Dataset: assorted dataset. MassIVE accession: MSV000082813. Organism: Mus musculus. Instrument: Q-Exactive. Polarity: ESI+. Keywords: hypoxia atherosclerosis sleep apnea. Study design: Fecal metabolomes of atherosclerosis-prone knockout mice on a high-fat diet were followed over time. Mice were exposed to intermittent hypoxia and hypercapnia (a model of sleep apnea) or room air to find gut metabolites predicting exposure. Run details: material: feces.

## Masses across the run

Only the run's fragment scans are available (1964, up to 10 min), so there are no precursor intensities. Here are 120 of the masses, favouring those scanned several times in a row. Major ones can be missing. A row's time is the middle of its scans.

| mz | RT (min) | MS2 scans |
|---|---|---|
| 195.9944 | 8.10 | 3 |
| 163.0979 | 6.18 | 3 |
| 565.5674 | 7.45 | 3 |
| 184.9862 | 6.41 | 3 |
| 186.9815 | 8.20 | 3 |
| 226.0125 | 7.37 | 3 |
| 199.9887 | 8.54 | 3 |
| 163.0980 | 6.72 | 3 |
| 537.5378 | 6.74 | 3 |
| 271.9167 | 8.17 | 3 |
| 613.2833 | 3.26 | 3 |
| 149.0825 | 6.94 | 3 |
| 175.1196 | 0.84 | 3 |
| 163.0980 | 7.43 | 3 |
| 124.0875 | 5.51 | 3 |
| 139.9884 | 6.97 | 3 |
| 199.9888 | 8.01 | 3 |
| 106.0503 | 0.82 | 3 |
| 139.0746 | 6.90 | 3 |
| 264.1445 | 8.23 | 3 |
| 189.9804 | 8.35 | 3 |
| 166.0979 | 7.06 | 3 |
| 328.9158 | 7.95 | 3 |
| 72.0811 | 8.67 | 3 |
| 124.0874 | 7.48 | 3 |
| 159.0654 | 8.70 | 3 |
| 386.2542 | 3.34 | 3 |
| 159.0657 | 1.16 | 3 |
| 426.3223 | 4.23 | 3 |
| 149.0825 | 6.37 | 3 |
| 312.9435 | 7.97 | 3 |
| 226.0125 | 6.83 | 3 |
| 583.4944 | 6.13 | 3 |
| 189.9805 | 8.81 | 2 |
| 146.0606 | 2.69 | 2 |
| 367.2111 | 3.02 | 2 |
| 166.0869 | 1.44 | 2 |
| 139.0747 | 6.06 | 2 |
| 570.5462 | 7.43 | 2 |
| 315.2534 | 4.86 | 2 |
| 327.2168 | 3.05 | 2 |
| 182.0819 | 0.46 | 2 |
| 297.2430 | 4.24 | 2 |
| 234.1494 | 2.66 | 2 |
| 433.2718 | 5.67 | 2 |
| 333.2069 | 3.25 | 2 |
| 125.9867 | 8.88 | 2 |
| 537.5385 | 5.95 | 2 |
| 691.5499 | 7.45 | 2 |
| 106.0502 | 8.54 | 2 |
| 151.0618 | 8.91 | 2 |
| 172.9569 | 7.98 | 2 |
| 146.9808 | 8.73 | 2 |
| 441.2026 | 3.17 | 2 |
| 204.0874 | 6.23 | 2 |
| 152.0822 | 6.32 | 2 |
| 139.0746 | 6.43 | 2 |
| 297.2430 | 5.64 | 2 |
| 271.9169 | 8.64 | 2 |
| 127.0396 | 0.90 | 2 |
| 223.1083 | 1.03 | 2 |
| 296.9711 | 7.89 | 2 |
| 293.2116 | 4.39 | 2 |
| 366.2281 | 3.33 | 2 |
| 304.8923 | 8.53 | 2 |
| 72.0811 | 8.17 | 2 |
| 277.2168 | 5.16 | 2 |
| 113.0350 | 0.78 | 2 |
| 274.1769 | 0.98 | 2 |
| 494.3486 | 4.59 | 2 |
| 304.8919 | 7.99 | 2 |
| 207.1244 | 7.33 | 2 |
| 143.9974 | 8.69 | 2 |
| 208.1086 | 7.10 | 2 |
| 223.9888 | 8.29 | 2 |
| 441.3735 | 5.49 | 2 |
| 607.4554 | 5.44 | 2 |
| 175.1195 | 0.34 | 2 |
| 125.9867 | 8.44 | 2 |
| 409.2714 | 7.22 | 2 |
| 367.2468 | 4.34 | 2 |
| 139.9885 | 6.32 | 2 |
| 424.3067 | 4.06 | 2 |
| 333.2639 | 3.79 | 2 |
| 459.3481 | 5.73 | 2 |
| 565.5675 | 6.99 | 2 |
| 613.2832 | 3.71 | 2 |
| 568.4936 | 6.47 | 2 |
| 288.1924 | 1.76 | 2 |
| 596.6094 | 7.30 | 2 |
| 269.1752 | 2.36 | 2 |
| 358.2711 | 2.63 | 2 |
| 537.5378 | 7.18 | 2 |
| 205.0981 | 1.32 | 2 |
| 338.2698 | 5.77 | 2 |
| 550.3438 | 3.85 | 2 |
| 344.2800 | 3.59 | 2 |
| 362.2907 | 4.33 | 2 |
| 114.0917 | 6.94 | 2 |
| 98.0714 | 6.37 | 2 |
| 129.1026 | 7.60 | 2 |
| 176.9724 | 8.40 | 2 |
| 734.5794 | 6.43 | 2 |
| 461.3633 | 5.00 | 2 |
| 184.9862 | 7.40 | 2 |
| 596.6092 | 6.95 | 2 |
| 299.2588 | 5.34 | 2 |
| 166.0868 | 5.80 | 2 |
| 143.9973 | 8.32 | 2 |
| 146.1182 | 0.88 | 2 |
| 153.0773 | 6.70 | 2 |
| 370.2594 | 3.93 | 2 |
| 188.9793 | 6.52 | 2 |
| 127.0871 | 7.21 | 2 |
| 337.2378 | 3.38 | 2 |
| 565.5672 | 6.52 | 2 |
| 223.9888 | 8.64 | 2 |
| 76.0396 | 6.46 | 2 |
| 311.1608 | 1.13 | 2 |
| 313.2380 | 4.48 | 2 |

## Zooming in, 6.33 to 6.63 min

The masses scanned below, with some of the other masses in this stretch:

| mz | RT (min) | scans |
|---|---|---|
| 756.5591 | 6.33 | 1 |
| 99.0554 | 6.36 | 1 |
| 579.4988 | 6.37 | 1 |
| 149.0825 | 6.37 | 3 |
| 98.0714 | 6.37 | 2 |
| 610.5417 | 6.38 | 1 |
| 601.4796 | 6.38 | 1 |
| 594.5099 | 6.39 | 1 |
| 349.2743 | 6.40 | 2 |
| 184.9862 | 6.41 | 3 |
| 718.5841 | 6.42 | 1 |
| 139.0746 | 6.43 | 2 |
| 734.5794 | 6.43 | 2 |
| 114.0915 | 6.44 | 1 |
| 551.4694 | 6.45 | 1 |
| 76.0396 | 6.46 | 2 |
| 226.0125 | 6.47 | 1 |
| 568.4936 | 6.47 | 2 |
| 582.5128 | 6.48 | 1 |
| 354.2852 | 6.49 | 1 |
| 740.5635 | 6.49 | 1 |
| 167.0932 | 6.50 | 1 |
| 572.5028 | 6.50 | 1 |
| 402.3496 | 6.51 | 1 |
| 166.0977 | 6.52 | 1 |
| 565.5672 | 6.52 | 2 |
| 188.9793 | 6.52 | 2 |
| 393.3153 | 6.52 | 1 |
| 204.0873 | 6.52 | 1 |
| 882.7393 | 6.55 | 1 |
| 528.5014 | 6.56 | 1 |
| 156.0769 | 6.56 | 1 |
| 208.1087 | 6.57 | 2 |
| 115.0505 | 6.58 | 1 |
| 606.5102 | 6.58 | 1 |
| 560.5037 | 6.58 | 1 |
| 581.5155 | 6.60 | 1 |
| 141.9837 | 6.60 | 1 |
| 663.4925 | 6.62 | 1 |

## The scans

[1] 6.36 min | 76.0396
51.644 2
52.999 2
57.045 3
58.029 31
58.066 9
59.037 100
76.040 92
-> Composition C2H6NO2+; not identified further. Possibly formed in the source.
Peak formulas, by exact mass:
76.040 = C2H6NO2+ (precursor)
58.029 = C2H4NO+

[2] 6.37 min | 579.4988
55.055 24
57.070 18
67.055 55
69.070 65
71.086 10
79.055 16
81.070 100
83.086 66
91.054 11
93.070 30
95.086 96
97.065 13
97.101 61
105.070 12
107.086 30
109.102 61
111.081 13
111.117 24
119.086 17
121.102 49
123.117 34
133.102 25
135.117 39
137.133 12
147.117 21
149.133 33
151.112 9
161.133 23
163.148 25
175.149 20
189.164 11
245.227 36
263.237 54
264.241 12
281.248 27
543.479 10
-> Tentative formulas, best first: C36H67O5+, score 0.88. Assuming C36H67O5+: assigned product ions: 543.479 C36H63O3+, 281.248 C18H33O2+, 263.237 C18H31O+, 245.227 C18H29+, 189.164 C14H21+, 175.149 C13H19+, 163.148 C12H19+, 161.133 C12H17+, 151.112 C10H15O+, 149.133 C11H17+, 147.117 C11H15+, 137.133 C10H17+, 135.117 C10H15+, 133.102 C10H13+, 123.117 C9H15+, 119.086 C9H11+, 111.117 C8H15+, 111.081 C7H11O+, 109.102 C8H13+, 107.086 C8H11+, 105.070 C8H9+, 97.101 C7H13+, 97.065 C6H9O+, 95.086 C7H11+, 93.070 C7H9+, 91.054 C7H7+, 83.086 C6H11+, 81.070 C6H9+, 79.055 C6H7+, 71.086 C5H11+, 69.070 C5H9+, 67.055 C5H7+, 57.070 C4H9+, 55.055 C4H7+.

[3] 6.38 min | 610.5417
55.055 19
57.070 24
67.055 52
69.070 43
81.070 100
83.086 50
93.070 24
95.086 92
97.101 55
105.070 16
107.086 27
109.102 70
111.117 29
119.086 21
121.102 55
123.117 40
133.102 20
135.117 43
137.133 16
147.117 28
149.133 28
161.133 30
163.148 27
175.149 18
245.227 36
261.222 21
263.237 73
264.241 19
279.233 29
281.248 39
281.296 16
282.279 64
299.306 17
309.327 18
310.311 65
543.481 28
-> Composition C37H72NO5+; not identified further. This ion alone may not settle the call.
Peak formulas, by exact mass:
310.311 = C20H40NO+
282.279 = C18H36NO+
281.248 = C18H33O2+
279.233 = C18H31O2+
263.237 = C18H31O+
261.222 = C18H29O+
245.227 = C18H29+
175.149 = C13H19+
163.148 = C12H19+
161.133 = C12H17+
149.133 = C11H17+
147.117 = C11H15+
137.133 = C10H17+
135.117 = C10H15+
133.102 = C10H13+
123.117 = C9H15+
119.086 = C9H11+
111.117 = C8H15+
109.102 = C8H13+
107.086 = C8H11+
105.070 = C8H9+
97.101 = C7H13+
95.086 = C7H11+
93.070 = C7H9+
83.086 = C6H11+
81.070 = C6H9+
69.070 = C5H9+
67.055 = C5H7+
57.070 = C4H9+
55.055 = C4H7+

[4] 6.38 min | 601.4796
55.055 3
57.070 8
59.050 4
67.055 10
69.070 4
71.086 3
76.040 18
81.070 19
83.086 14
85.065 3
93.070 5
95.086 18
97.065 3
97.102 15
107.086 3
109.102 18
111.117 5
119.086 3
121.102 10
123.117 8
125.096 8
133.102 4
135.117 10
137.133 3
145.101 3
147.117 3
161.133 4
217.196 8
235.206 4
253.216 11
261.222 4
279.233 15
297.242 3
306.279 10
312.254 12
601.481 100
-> Tentative formulas, best first: C33H65N2O7+, score 0.78. Assuming C33H65N2O7+: fragment formulas: 312.254 C18H34NO3+, 306.279 C20H36NO+, 279.233 C18H31O2+, 261.222 C18H29O+, 253.216 C16H29O2+, 235.206 C16H27O+, 217.196 C16H25+, 161.133 C12H17+, 147.117 C11H15+, 145.101 C11H13+, 137.133 C10H17+, 135.117 C10H15+, 133.102 C10H13+, 125.096 C8H13O+, 123.117 C9H15+, 119.086 C9H11+, 111.117 C8H15+, 109.102 C8H13+, 107.086 C8H11+, 97.102 C7H13+, 97.065 C6H9O+, 95.086 C7H11+, 93.070 C7H9+, 85.065 C5H9O+, 83.086 C6H11+, 81.070 C6H9+, 76.040 C2H6NO2+, 71.086 C5H11+, 69.070 C5H9+, 67.055 C5H7+, 59.050 C3H7O+, 57.070 C4H9+, 55.055 C4H7+.

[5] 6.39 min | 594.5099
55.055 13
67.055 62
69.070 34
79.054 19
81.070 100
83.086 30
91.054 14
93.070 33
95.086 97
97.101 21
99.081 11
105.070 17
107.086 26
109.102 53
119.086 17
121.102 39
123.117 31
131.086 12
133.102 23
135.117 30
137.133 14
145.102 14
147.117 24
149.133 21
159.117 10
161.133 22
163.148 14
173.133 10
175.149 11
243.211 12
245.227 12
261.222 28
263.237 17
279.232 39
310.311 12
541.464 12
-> Likely formula C36H64O5 ([M+NH4]+, ion C36H68NO5+).
Peak formulas, by exact mass:
541.464 = C36H61O3+
310.311 = C20H40NO+
279.232 = C18H31O2+
263.237 = C18H31O+
261.222 = C18H29O+
245.227 = C18H29+
243.211 = C18H27+
175.149 = C13H19+
173.133 = C13H17+
163.148 = C12H19+
161.133 = C12H17+
159.117 = C12H15+
149.133 = C11H17+
147.117 = C11H15+
145.102 = C11H13+
137.133 = C10H17+
135.117 = C10H15+
133.102 = C10H13+
131.086 = C10H11+
123.117 = C9H15+
119.086 = C9H11+
109.102 = C8H13+
107.086 = C8H11+
105.070 = C8H9+
99.081 = C6H11O+
97.101 = C7H13+
95.086 = C7H11+
93.070 = C7H9+
91.054 = C7H7+
83.086 = C6H11+
81.070 = C6H9+
79.054 = C6H7+
69.070 = C5H9+
67.055 = C5H7+
55.055 = C4H7+

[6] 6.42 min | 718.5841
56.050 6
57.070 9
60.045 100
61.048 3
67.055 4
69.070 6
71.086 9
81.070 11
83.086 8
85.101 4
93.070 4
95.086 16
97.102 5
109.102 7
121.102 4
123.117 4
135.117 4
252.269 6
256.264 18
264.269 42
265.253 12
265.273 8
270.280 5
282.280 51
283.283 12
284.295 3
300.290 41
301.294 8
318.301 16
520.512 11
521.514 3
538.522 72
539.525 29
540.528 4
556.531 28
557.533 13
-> Likely formula C40H79NO9 ([M+H]+, ion C40H80NO9+). Likely class: Fatty Acyls.
Peak formulas, by exact mass:
556.531 = C34H70NO4+
538.522 = C34H68NO3+
520.512 = C34H66NO2+
318.301 = C18H40NO3+
300.290 = C18H38NO2+
282.280 = C18H36NO+
270.280 = C17H36NO+
265.253 = C18H33O+
264.269 = C18H34N+
256.264 = C16H34NO+
252.269 = C17H34N+
109.102 = C8H13+
97.102 = C7H13+
95.086 = C7H11+
93.070 = C7H9+
85.101 = C6H13+
83.086 = C6H11+
81.070 = C6H9+
71.086 = C5H11+
69.070 = C5H9+
67.055 = C5H7+
60.045 = C2H6NO+
57.070 = C4H9+
56.050 = C3H6N+

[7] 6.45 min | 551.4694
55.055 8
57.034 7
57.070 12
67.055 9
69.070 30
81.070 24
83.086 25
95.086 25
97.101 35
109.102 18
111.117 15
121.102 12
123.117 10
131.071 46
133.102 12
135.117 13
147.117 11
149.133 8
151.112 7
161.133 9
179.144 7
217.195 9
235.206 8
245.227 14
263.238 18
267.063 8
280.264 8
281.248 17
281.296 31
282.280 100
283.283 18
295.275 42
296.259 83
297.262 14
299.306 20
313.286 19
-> Small ions: 161.133 C12H17+, 151.112 C10H15O+, 149.133 C11H17+, 147.117 C11H15+, 135.117 C10H15+, 133.102 C10H13+, 131.071 C6H11O3+, 123.117 C9H15+, 111.117 C8H15+, 109.102 C8H13+, 97.101 C7H13+, 95.086 C7H11+, 83.086 C6H11+, 81.070 C6H9+, 69.070 C5H9+, 67.055 C5H7+, 57.070 C4H9+, 57.034 C3H5O+, 55.055 C4H7+.

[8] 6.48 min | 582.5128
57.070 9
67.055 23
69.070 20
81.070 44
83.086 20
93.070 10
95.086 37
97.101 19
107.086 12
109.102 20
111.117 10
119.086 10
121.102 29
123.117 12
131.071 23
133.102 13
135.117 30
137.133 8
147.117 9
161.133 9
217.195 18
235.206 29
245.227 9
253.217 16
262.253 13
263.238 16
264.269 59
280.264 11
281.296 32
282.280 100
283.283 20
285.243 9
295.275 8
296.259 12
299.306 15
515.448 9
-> Tentative composition C35H68NO5+.
Peak formulas, by exact mass:
515.448 = C34H59O3+
296.259 = C18H34NO2+
285.243 = C17H33O3+
282.280 = C18H36NO+
280.264 = C18H34NO+
264.269 = C18H34N+
263.238 = C18H31O+
253.217 = C16H29O2+
245.227 = C18H29+
235.206 = C16H27O+
217.195 = C16H25+
161.133 = C12H17+
147.117 = C11H15+
137.133 = C10H17+
135.117 = C10H15+
133.102 = C10H13+
131.071 = C6H11O3+
123.117 = C9H15+
119.086 = C9H11+
111.117 = C8H15+
109.102 = C8H13+
107.086 = C8H11+
97.101 = C7H13+
95.086 = C7H11+
93.070 = C7H9+
83.086 = C6H11+
81.070 = C6H9+
69.070 = C5H9+
67.055 = C5H7+
57.070 = C4H9+

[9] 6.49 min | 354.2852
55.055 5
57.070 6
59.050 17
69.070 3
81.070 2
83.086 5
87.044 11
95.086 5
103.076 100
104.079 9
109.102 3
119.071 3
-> Likely formula C17H36O6 ([M+NH4]+, ion C17H40NO6+).
Peak formulas, by exact mass:
103.076 = C5H11O2+
95.086 = C7H11+
87.044 = C4H7O2+
83.086 = C6H11+
59.050 = C3H7O+
57.070 = C4H9+
55.055 = C4H7+
Ranked candidates for C17H36O6 [M+NH4]+:
CCCCOCCOCCOCOCCOCCOCCCC (42%)
none of these (58%)

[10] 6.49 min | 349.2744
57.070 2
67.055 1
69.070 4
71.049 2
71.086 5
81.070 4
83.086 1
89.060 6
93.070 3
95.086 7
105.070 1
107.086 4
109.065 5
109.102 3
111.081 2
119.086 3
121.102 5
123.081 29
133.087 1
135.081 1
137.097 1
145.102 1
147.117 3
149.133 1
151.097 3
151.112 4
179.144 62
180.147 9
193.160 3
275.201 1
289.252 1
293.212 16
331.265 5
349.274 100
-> Composition C22H37O3+; not identified further.
Peak formulas, by exact mass:
349.274 = C22H37O3+ (precursor)
331.265 = C22H35O2+
293.212 = C18H29O3+
193.160 = C13H21O+
179.144 = C12H19O+
151.112 = C10H15O+
147.117 = C11H15+
123.081 = C8H11O+
119.086 = C9H11+
109.102 = C8H13+
109.065 = C7H9O+
107.086 = C8H11+
95.086 = C7H11+
93.070 = C7H9+
81.070 = C6H9+
71.086 = C5H11+
69.070 = C5H9+

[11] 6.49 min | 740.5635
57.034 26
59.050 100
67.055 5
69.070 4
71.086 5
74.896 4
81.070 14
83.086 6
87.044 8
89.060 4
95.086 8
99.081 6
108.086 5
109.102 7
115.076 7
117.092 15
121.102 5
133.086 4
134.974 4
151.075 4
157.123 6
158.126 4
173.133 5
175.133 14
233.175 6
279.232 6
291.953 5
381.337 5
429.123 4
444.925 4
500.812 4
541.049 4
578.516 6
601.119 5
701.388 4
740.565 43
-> Elutes with scan 6, and together they fit one molecule, C40H79NO9, as [M+H]+ there and [M+Na]+ here. Without that clue: Small ions: 173.133 C13H17+, 157.123 C9H17O2+, 117.092 C6H13O2+, 115.076 C6H11O2+, 109.102 C8H13+, 99.081 C6H11O+, 95.086 C7H11+, 87.044 C4H7O2+, 83.086 C6H11+, 81.070 C6H9+, 67.055 C5H7+, 59.050 C3H7O+, 57.034 C3H5O+. Tentative formulas, best first: C49H74NO4+, score 0.21.

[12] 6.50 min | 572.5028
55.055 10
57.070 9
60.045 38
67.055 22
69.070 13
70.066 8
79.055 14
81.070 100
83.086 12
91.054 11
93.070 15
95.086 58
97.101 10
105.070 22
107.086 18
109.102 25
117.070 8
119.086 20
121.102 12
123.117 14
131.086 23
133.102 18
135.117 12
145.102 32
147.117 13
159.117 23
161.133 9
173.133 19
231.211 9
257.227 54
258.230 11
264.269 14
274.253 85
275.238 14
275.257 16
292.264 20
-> Tentative composition C37H66NO3+.
Peak formulas, by exact mass:
292.264 = C19H34NO+
275.238 = C19H31O+
274.253 = C19H32N+
264.269 = C18H34N+
257.227 = C19H29+
231.211 = C17H27+
173.133 = C13H17+
161.133 = C12H17+
159.117 = C12H15+
147.117 = C11H15+
145.102 = C11H13+
135.117 = C10H15+
133.102 = C10H13+
131.086 = C10H11+
123.117 = C9H15+
119.086 = C9H11+
117.070 = C9H9+
109.102 = C8H13+
107.086 = C8H11+
105.070 = C8H9+
97.101 = C7H13+
95.086 = C7H11+
93.070 = C7H9+
91.054 = C7H7+
83.086 = C6H11+
81.070 = C6H9+
79.055 = C6H7+
70.066 = C4H8N+
69.070 = C5H9+
67.055 = C5H7+
60.045 = C2H6NO+
57.070 = C4H9+
55.055 = C4H7+

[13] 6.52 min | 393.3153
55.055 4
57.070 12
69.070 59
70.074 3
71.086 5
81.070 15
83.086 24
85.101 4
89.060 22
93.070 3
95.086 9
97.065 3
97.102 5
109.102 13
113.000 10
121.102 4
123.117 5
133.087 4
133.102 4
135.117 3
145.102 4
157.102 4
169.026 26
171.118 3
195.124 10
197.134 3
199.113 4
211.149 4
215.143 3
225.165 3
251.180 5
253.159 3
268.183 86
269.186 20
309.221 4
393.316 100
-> Tentative composition C28H41O+.
Peak formulas, by exact mass:
393.316 = C28H41O+ (precursor)
268.183 = C19H24O+•
251.180 = C19H23+
211.149 = C16H19+
199.113 = C14H15O+
157.102 = C12H13+
145.102 = C11H13+
133.102 = C10H13+
123.117 = C9H15+
109.102 = C8H13+
97.102 = C7H13+
95.086 = C7H11+
85.101 = C6H13+
83.086 = C6H11+
81.070 = C6H9+
71.086 = C5H11+
69.070 = C5H9+
57.070 = C4H9+
55.055 = C4H7+

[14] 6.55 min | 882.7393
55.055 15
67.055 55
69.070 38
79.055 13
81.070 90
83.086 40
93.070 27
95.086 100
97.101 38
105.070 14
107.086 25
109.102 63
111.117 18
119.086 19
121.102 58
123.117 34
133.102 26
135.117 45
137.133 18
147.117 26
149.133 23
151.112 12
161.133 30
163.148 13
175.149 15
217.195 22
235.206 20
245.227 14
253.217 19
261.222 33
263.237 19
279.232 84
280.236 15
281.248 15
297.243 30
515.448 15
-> Small ions: 163.148 C12H19+, 161.133 C12H17+, 151.112 C10H15O+, 149.133 C11H17+, 147.117 C11H15+, 137.133 C10H17+, 135.117 C10H15+, 133.102 C10H13+, 123.117 C9H15+, 119.086 C9H11+, 111.117 C8H15+, 109.102 C8H13+, 107.086 C8H11+, 105.070 C8H9+, 97.101 C7H13+, 95.086 C7H11+, 93.070 C7H9+, 83.086 C6H11+, 81.070 C6H9+, 79.055 C6H7+, 69.070 C5H9+, 67.055 C5H7+, 55.055 C4H7+.

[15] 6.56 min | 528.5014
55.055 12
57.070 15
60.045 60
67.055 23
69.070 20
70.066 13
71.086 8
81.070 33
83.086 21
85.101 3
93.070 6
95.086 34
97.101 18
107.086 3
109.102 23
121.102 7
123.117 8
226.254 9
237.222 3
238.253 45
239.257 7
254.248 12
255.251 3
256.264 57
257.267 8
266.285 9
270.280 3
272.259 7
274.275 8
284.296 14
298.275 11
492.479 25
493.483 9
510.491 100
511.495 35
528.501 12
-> Likely formula C32H65NO4 ([M+H]+, ion C32H66NO4+).
Peak formulas, by exact mass:
528.501 = C32H66NO4+ (precursor)
510.491 = C32H64NO3+
492.479 = C32H62NO2+
298.275 = C18H36NO2+
284.296 = C18H38NO+
274.275 = C16H36NO2+
272.259 = C16H34NO2+
266.285 = C18H36N+
256.264 = C16H34NO+
254.248 = C16H32NO+
238.253 = C16H32N+
226.254 = C15H32N+
123.117 = C9H15+
109.102 = C8H13+
97.101 = C7H13+
95.086 = C7H11+
93.070 = C7H9+
83.086 = C6H11+
81.070 = C6H9+
71.086 = C5H11+
70.066 = C4H8N+
69.070 = C5H9+
67.055 = C5H7+
60.045 = C2H6NO+
57.070 = C4H9+
55.055 = C4H7+

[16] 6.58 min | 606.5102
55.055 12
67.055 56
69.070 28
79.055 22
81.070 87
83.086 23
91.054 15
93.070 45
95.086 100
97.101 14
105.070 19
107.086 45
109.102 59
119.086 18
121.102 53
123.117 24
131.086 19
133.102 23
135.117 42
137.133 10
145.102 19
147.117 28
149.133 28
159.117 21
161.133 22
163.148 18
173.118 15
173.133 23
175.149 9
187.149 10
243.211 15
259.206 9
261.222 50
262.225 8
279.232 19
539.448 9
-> Likely formula C37H64O5 ([M+NH4]+, ion C37H68NO5+).
Peak formulas, by exact mass:
539.448 = C36H59O3+
279.232 = C18H31O2+
261.222 = C18H29O+
259.206 = C18H27O+
243.211 = C18H27+
187.149 = C14H19+
175.149 = C13H19+
173.133 = C13H17+
173.118 = C9H17O3+
163.148 = C12H19+
161.133 = C12H17+
159.117 = C12H15+
149.133 = C11H17+
147.117 = C11H15+
145.102 = C11H13+
137.133 = C10H17+
135.117 = C10H15+
133.102 = C10H13+
131.086 = C10H11+
123.117 = C9H15+
119.086 = C9H11+
109.102 = C8H13+
107.086 = C8H11+
105.070 = C8H9+
97.101 = C7H13+
95.086 = C7H11+
93.070 = C7H9+
91.054 = C7H7+
83.086 = C6H11+
81.070 = C6H9+
79.055 = C6H7+
69.070 = C5H9+
67.055 = C5H7+
55.055 = C4H7+

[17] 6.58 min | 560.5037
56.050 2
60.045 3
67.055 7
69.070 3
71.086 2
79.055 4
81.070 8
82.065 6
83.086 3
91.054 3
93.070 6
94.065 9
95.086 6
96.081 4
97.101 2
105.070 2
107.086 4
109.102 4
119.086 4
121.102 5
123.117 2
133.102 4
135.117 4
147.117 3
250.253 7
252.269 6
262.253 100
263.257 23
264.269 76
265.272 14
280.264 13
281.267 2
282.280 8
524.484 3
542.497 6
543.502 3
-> Likely formula C36H65NO3 ([M+H]+, ion C36H66NO3+).
Peak formulas, by exact mass:
542.497 = C36H64NO2+
282.280 = C18H36NO+
280.264 = C18H34NO+
264.269 = C18H34N+
262.253 = C18H32N+
252.269 = C17H34N+
250.253 = C17H32N+
135.117 = C10H15+
119.086 = C9H11+
107.086 = C8H11+
95.086 = C7H11+
94.065 = C6H8N+
93.070 = C7H9+
82.065 = C5H8N+
81.070 = C6H9+
67.055 = C5H7+

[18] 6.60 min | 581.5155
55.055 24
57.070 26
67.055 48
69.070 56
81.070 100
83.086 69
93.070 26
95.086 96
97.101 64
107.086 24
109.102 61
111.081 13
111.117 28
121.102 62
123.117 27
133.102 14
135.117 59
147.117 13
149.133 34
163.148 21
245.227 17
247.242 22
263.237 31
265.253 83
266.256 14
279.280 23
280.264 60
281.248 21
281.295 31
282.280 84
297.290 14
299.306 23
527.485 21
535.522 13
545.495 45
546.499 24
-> Tentative composition C36H69O5+.
Peak formulas, by exact mass:
545.495 = C36H65O3+
527.485 = C36H63O2+
281.248 = C18H33O2+
265.253 = C18H33O+
263.237 = C18H31O+
247.242 = C18H31+
245.227 = C18H29+
163.148 = C12H19+
149.133 = C11H17+
147.117 = C11H15+
135.117 = C10H15+
133.102 = C10H13+
123.117 = C9H15+
111.117 = C8H15+
111.081 = C7H11O+
109.102 = C8H13+
107.086 = C8H11+
97.101 = C7H13+
95.086 = C7H11+
93.070 = C7H9+
83.086 = C6H11+
81.070 = C6H9+
69.070 = C5H9+
67.055 = C5H7+
57.070 = C4H9+
55.055 = C4H7+

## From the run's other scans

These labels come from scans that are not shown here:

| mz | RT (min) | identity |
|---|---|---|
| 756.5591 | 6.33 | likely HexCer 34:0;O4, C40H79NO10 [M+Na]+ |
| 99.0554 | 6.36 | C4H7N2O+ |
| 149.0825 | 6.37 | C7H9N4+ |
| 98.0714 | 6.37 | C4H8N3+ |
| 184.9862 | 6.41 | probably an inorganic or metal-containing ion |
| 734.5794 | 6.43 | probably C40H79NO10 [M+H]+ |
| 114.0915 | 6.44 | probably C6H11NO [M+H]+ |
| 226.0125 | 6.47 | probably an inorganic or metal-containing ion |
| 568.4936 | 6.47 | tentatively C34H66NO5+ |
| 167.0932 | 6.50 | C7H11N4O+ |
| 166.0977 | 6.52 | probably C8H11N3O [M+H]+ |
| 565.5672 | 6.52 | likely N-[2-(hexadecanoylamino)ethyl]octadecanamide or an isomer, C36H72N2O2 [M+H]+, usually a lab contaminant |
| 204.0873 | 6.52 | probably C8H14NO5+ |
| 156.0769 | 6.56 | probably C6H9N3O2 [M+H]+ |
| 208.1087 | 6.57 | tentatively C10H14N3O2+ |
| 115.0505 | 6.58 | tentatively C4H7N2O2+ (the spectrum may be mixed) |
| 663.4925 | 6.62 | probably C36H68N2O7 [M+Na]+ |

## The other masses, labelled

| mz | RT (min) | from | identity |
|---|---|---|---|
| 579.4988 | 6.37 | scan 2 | unknown |
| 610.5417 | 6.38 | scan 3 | probably C37H72NO5+ |
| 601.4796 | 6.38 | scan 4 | unknown |
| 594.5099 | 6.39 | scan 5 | probably C36H64O5 [M+NH4]+ |
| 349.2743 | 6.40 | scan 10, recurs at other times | C22H37O3+ (perhaps background, or a peak's tail) |
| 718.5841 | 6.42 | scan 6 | probably C40H79NO9 [M+H]+ |
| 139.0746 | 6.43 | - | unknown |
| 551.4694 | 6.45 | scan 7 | unknown |
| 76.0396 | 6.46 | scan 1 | probably C2H6NO2+ |
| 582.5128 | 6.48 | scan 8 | tentatively C35H68NO5+ |
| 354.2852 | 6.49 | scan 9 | probably C17H36O6 [M+NH4]+ |
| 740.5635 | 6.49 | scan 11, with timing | probably [M+Na]+ of the molecule that gives 718.5841 (C40H79NO9) |
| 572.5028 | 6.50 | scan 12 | tentatively C37H66NO3+ |
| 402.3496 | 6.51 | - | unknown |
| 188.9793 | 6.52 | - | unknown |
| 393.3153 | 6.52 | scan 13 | tentatively C28H41O+ |
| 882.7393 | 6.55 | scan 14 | unknown |
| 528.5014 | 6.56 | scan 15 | probably C32H65NO4 [M+H]+ |
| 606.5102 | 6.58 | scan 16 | probably C37H64O5 [M+NH4]+ |
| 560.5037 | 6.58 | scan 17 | probably C36H65NO3 [M+H]+ |
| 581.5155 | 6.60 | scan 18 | tentatively C36H69O5+ |
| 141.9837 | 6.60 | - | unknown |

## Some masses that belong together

- At 6.42 min, 2 masses probably come from one molecule, C40H79NO9: 718.5841 [M+H]+ and 740.5635 [M+Na]+.